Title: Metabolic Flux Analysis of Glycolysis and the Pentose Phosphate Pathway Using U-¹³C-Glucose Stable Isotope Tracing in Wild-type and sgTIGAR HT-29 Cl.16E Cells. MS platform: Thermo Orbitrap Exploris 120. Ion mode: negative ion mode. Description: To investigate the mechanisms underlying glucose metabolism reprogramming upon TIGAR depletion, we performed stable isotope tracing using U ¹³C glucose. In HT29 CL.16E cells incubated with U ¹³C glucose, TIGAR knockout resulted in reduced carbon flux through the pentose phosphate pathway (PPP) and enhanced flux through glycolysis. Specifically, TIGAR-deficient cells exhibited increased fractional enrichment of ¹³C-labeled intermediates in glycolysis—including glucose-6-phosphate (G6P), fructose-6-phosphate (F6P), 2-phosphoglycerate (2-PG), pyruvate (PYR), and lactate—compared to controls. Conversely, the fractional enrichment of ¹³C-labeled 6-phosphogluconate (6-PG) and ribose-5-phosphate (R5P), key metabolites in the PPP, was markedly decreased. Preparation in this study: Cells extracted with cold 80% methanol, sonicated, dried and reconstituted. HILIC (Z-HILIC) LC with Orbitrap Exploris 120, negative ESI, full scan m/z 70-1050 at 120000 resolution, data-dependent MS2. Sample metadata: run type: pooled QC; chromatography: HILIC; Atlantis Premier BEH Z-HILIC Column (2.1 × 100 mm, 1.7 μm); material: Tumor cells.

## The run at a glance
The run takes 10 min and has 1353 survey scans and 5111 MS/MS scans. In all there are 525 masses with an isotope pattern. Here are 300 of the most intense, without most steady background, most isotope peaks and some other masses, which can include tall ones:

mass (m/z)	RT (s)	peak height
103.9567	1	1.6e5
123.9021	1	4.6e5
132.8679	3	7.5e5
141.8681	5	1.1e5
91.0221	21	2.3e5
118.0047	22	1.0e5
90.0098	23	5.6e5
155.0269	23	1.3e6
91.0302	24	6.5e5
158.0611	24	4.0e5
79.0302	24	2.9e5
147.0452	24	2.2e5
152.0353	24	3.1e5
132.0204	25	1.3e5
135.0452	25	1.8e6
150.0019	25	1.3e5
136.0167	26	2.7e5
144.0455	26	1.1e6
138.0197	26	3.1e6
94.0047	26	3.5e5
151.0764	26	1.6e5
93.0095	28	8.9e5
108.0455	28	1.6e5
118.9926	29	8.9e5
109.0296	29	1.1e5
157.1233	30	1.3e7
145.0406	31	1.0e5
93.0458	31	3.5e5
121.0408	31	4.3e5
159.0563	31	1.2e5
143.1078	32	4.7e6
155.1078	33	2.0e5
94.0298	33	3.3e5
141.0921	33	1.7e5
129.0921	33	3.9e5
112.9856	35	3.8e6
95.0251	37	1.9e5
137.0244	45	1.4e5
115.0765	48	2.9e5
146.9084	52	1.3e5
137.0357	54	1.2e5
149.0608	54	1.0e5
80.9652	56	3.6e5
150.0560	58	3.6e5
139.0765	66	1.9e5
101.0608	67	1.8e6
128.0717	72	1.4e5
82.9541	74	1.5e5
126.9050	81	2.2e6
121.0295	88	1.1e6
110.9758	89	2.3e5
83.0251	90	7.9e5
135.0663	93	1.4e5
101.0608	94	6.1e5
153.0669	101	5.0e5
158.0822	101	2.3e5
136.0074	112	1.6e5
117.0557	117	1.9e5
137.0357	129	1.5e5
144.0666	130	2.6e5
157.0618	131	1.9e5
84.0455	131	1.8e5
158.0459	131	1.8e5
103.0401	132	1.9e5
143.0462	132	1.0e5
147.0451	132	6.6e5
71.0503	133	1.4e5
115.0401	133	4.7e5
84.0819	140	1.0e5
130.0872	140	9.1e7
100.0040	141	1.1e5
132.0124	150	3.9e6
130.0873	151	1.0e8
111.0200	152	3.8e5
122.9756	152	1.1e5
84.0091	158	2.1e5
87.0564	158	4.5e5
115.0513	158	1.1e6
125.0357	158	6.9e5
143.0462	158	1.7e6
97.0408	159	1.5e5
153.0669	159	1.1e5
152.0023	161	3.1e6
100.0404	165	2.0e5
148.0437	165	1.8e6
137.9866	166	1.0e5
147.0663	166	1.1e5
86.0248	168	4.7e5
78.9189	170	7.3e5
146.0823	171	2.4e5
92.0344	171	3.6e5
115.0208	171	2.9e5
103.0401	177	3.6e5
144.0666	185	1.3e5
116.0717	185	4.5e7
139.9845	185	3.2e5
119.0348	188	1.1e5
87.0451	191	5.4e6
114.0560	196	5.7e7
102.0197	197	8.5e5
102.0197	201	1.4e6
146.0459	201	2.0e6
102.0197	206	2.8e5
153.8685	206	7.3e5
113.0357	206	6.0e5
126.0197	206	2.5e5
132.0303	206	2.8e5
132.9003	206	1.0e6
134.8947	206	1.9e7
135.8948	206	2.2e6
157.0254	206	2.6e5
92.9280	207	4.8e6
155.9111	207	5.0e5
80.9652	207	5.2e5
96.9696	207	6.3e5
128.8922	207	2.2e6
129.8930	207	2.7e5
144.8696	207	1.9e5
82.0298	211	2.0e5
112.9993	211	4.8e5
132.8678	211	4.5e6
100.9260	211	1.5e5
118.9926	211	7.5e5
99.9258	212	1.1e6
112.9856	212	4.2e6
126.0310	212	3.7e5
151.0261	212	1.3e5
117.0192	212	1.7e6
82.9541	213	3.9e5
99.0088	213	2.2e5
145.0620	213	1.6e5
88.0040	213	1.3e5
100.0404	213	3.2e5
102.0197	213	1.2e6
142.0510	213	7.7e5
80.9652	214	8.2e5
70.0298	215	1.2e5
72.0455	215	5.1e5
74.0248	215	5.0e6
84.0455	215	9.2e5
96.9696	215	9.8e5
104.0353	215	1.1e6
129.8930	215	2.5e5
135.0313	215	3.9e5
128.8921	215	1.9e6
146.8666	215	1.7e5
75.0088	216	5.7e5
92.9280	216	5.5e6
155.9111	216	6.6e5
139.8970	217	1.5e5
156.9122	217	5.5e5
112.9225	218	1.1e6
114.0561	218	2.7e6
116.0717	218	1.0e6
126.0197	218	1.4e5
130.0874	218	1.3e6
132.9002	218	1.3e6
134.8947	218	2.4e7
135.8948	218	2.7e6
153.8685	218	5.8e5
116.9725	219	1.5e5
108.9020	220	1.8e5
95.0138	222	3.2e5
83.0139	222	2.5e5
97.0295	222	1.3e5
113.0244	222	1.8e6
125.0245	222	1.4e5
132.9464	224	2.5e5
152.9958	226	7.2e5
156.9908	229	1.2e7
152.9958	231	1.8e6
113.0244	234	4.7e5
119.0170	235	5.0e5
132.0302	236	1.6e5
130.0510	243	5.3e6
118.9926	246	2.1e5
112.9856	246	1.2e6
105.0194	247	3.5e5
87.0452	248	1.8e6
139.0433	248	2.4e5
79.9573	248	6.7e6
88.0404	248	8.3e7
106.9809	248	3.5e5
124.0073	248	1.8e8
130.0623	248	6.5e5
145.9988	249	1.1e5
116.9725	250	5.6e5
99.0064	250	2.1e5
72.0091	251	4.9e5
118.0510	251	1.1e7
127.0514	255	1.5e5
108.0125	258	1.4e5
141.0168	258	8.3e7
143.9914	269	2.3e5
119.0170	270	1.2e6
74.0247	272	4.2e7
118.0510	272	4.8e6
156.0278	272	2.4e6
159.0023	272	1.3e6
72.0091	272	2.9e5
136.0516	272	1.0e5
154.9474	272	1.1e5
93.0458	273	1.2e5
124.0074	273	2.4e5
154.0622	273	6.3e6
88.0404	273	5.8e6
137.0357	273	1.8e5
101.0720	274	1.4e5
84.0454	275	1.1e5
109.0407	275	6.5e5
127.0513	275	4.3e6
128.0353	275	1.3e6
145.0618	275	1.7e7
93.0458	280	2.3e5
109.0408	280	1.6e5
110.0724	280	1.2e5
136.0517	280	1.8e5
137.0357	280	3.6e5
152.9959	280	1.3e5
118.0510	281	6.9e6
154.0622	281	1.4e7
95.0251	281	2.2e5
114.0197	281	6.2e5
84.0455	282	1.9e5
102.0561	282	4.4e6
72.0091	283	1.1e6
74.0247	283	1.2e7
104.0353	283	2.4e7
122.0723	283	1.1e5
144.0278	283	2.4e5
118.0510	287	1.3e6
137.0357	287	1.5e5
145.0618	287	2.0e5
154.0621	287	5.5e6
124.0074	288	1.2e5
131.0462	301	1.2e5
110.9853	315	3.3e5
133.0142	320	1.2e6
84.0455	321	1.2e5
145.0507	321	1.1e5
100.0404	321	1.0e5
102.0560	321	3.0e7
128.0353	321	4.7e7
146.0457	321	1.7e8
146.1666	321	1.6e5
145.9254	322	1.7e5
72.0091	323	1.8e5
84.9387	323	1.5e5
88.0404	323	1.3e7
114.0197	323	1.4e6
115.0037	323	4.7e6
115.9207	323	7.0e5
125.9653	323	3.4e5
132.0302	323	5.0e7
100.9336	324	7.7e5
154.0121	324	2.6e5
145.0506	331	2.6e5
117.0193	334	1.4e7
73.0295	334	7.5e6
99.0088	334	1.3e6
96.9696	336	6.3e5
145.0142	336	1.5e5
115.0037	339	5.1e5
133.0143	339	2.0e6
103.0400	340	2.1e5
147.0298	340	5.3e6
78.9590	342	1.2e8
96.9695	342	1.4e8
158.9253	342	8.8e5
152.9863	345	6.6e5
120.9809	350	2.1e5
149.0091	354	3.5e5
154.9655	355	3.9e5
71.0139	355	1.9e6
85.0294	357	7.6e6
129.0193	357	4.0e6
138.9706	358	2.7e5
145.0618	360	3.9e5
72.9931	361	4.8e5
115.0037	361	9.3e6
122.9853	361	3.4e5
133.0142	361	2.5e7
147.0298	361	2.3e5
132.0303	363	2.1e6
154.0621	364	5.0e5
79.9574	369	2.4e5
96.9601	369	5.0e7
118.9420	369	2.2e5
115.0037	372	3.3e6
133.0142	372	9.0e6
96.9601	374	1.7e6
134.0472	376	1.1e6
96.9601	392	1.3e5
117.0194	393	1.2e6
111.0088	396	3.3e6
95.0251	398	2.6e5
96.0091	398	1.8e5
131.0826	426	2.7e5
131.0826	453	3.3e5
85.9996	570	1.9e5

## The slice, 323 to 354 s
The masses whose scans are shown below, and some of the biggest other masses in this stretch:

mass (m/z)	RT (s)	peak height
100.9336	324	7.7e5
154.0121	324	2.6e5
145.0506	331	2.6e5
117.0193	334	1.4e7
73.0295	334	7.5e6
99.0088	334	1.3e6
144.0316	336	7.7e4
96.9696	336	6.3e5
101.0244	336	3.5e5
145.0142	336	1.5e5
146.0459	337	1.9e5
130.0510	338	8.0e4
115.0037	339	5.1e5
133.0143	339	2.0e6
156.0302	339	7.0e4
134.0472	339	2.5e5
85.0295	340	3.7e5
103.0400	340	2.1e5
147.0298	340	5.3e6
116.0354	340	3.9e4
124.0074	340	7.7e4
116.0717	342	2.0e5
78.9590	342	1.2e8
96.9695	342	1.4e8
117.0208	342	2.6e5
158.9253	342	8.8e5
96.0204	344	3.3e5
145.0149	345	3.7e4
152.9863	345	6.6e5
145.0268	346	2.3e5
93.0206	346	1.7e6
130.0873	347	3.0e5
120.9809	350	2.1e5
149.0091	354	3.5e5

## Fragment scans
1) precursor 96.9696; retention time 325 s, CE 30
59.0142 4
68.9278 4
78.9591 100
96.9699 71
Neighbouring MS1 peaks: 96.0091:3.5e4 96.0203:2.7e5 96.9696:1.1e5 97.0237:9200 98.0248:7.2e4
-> The ion is H2O4P-. Possibly formed in the source. Confidence 0.98.
Fragment ions: 96.9699 = precursor | 78.9591 = O3P- (loss of H2O)

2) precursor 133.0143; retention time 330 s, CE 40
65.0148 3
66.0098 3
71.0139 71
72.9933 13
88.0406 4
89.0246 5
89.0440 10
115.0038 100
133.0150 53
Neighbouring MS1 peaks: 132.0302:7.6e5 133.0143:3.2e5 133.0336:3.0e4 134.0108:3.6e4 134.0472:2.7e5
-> The ion is C4H5O5-. Confidence 1.00.
Fragment ions: 133.0150 = precursor | 115.0038 = C4H3O4- (loss of H2O) | 89.0246 = C3H5O3- (loss of CO2) | 72.9933 = C2HO3- (loss of C2H4O2) | 71.0139 = C3H3O2- (loss of CH2O3)

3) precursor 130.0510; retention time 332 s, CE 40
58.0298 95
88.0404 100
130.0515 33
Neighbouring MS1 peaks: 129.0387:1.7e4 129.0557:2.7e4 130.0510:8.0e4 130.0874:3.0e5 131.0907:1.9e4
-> The ion is C5H8NO3-. Confidence 1.00. Class: Carboxylic acids and derivatives.
Fragment ions: 130.0515 = precursor | 88.0404 = C3H6NO2- (loss of C2H2O) | 58.0298 = C2H4NO- (loss of C3H4O2)

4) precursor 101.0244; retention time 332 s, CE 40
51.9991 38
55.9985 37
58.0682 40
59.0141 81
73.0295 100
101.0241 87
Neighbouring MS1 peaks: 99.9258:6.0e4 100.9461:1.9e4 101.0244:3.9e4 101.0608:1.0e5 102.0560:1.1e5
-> The ion is C4H5O3-. Confidence 0.99.
Fragment ions: 101.0241 = precursor | 73.0295 = C3H5O2- (loss of CO) | 59.0141 = C2H3O2- (loss of C2H2O)

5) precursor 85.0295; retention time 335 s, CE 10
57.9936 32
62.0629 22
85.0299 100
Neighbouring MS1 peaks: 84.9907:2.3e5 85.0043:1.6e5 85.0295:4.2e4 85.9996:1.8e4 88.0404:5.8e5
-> The ion is C4H5O2-. Possibly formed in the source. The spectrum may be mixed.

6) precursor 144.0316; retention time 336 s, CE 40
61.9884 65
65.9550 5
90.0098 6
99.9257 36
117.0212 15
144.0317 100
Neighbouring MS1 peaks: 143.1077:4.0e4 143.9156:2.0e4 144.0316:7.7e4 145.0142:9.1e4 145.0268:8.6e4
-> Ion formula probably C6H2N5-.

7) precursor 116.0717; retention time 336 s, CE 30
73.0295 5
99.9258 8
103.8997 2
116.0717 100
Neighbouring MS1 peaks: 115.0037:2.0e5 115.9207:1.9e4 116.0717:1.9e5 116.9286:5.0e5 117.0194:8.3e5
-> Ion C5H10NO2-, likely [M-H]- of C5H11NO2; structure open.

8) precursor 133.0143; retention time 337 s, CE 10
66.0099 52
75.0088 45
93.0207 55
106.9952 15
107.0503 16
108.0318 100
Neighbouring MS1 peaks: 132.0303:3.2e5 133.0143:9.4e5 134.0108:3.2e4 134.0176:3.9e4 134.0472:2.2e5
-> Ion C4H5O5-, likely [M-H]- of C4H6O5; structure open.

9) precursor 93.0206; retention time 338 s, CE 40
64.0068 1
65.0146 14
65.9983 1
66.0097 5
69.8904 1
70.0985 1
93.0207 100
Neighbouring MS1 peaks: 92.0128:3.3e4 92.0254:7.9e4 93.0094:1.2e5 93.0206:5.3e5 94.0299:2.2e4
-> Ion C3HN4-, likely [M-H]- of C3H2N4; structure open.

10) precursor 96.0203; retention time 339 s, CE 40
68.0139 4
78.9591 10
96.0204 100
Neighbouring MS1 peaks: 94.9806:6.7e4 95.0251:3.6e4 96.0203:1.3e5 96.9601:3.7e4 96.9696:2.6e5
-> Ion formula probably C3H2N3O-. A better scan would help confirm this.

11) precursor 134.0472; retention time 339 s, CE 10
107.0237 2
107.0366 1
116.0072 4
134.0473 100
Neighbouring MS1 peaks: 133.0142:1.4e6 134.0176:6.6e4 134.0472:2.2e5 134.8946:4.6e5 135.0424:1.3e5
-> The ion is C5H4N5-.

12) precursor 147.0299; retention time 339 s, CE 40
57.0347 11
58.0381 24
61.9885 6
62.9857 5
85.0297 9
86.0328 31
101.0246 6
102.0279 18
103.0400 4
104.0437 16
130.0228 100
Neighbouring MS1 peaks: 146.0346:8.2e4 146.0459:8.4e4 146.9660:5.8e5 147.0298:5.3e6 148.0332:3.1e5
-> The ion is C5H7O5-. Much of the strong signal is not assigned to this ion.

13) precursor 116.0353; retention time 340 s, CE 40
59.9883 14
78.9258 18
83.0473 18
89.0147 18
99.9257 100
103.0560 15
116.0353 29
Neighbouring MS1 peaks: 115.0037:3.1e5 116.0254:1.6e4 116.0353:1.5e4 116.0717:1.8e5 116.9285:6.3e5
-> Ion formula probably C4H6NO3-. The spectrum may be mixed.

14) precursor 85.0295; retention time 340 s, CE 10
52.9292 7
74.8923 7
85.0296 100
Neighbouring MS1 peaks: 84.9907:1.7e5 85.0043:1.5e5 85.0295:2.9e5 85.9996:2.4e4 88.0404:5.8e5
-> The ion is C4H5O2-. Possibly formed in the source. The spectrum may be mixed.

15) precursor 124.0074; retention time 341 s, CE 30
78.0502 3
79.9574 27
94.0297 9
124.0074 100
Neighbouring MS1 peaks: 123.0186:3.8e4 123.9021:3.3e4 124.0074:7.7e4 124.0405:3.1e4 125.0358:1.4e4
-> Ion C2H6NO3S-, likely [M-H]- of C2H7NO3S; structure open. Confidence 0.95.
Structure candidates for C2H7NO3S [M-H]-, most likely first: Taurine, NCCS(=O)(=O)O (0.49) | dimethylsulfamic acid, CN(C)S(=O)(=O)O (0.04) | N-hydroxyethanesulfonimidic acid, CCS(=O)(O)=NO (0.04) | none of these (0.43)

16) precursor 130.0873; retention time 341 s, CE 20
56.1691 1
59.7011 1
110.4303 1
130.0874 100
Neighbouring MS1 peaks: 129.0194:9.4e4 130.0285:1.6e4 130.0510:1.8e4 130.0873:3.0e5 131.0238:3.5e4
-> The ion is C6H12NO2-. A better scan would help confirm this.

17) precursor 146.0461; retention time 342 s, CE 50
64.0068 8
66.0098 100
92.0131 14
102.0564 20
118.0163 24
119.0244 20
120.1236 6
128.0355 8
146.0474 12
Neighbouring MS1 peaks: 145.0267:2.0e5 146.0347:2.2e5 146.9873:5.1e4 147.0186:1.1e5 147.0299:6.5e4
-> The ion is C5H8NO4-.

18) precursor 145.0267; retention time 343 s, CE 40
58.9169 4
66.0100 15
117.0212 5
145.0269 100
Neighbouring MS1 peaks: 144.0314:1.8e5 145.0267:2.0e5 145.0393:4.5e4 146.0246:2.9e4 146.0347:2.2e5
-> Ion C5HN6-, likely [M-H]- of C5H2N6; structure open.

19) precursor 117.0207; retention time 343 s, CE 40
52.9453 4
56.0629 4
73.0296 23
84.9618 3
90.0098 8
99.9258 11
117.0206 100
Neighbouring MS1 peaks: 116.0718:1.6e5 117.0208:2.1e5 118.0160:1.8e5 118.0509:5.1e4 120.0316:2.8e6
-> The ion is C5HN4-. Possibly formed in the source.

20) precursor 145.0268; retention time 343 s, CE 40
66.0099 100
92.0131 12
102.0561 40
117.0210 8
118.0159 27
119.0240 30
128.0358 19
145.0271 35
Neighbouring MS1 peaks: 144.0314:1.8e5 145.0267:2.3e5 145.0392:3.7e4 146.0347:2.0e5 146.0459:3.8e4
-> Ion formula probably C5HN6-. A better scan would help confirm this.

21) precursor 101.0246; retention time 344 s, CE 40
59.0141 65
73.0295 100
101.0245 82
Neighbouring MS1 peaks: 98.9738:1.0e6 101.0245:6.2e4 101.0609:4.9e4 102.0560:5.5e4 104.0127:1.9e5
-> The ion is C4H5O3-. A better scan would help confirm this. Confidence 0.98.
Fragment ions: 101.0245 = precursor | 73.0295 = C3H5O2- (loss of CO) | 59.0141 = C2H3O2- (loss of C2H2O)

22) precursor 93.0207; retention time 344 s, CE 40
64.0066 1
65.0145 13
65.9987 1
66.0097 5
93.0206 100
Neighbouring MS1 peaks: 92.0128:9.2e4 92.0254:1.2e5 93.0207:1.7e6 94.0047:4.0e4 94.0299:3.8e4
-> Ion C3HN4-, likely [M-H]- of C3H2N4; structure open.

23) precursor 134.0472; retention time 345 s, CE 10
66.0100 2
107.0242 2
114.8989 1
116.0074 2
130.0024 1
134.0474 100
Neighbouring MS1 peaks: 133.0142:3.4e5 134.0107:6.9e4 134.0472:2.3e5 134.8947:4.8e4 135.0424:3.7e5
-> The ion is C5H4N5-.

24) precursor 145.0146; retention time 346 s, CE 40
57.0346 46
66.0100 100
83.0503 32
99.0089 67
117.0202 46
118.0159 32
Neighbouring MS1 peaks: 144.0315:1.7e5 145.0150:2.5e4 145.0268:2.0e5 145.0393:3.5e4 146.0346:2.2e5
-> Ion formula probably C5H5O5-. A better scan would help confirm this. The spectrum may be mixed.

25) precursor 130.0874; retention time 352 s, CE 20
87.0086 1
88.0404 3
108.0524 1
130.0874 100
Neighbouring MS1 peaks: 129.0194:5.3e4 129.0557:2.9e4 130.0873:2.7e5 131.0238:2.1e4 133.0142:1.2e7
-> Ion C6H12NO2-, likely [M-H]- of C6H13NO2; structure open. Confidence 0.91.
Fragment ions: 130.0874 = precursor | 88.0404 = C3H6NO2- (loss of C3H6)

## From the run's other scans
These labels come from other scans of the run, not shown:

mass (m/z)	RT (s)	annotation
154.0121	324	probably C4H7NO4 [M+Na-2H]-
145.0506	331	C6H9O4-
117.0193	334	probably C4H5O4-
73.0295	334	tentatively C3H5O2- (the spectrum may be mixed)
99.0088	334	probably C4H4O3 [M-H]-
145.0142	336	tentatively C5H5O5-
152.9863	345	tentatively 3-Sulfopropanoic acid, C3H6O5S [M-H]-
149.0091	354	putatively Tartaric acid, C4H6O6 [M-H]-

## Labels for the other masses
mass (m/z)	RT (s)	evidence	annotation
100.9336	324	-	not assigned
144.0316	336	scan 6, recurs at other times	tentatively C6H2N5- (perhaps background, or a peak's tail)
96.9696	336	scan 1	probably H2O4P-
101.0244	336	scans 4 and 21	C4H5O3-
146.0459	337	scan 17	probably C5H8NO4-
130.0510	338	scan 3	C5H8NO3-
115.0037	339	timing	probably [M-H-H2O]- of the molecule that gives 133.0143 (C4H6O5)
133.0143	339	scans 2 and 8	probably C4H6O5 [M-H]-
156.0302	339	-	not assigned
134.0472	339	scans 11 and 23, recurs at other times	probably C5H4N5- (perhaps background, or a peak's tail)
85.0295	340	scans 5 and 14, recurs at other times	probably C4H5O2- (the spectrum may be mixed) (perhaps background, or a peak's tail)
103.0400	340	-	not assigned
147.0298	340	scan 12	probably C5H7O5- (the spectrum may be mixed)
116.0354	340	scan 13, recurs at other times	tentatively C4H6NO3- (the spectrum may be mixed) (perhaps background, or a peak's tail)
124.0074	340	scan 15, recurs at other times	probably C2H7NO3S [M-H]- (perhaps background, or a peak's tail)
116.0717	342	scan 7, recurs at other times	probably C5H11NO2 [M-H]- (perhaps background, or a peak's tail)
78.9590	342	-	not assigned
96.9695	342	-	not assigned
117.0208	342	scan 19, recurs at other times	probably C5HN4- (perhaps background, or a peak's tail)
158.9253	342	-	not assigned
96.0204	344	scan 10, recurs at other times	tentatively C3H2N3O- (perhaps background, or a peak's tail)
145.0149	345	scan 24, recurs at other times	tentatively C5H5O5- (the spectrum may be mixed) (perhaps background, or a peak's tail)
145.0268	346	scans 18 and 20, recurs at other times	probably C5H2N6 [M-H]- (perhaps background, or a peak's tail)
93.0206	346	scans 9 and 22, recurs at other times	probably C3H2N4 [M-H]- (perhaps background, or a peak's tail)
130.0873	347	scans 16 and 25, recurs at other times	probably C6H13NO2 [M-H]- (perhaps background, or a peak's tail)
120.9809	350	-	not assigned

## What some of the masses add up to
- At 339 s, 2 masses probably come from one molecule, C4H6O5: 133.0143 [M-H]- and 115.0037 [M-H-H2O]-.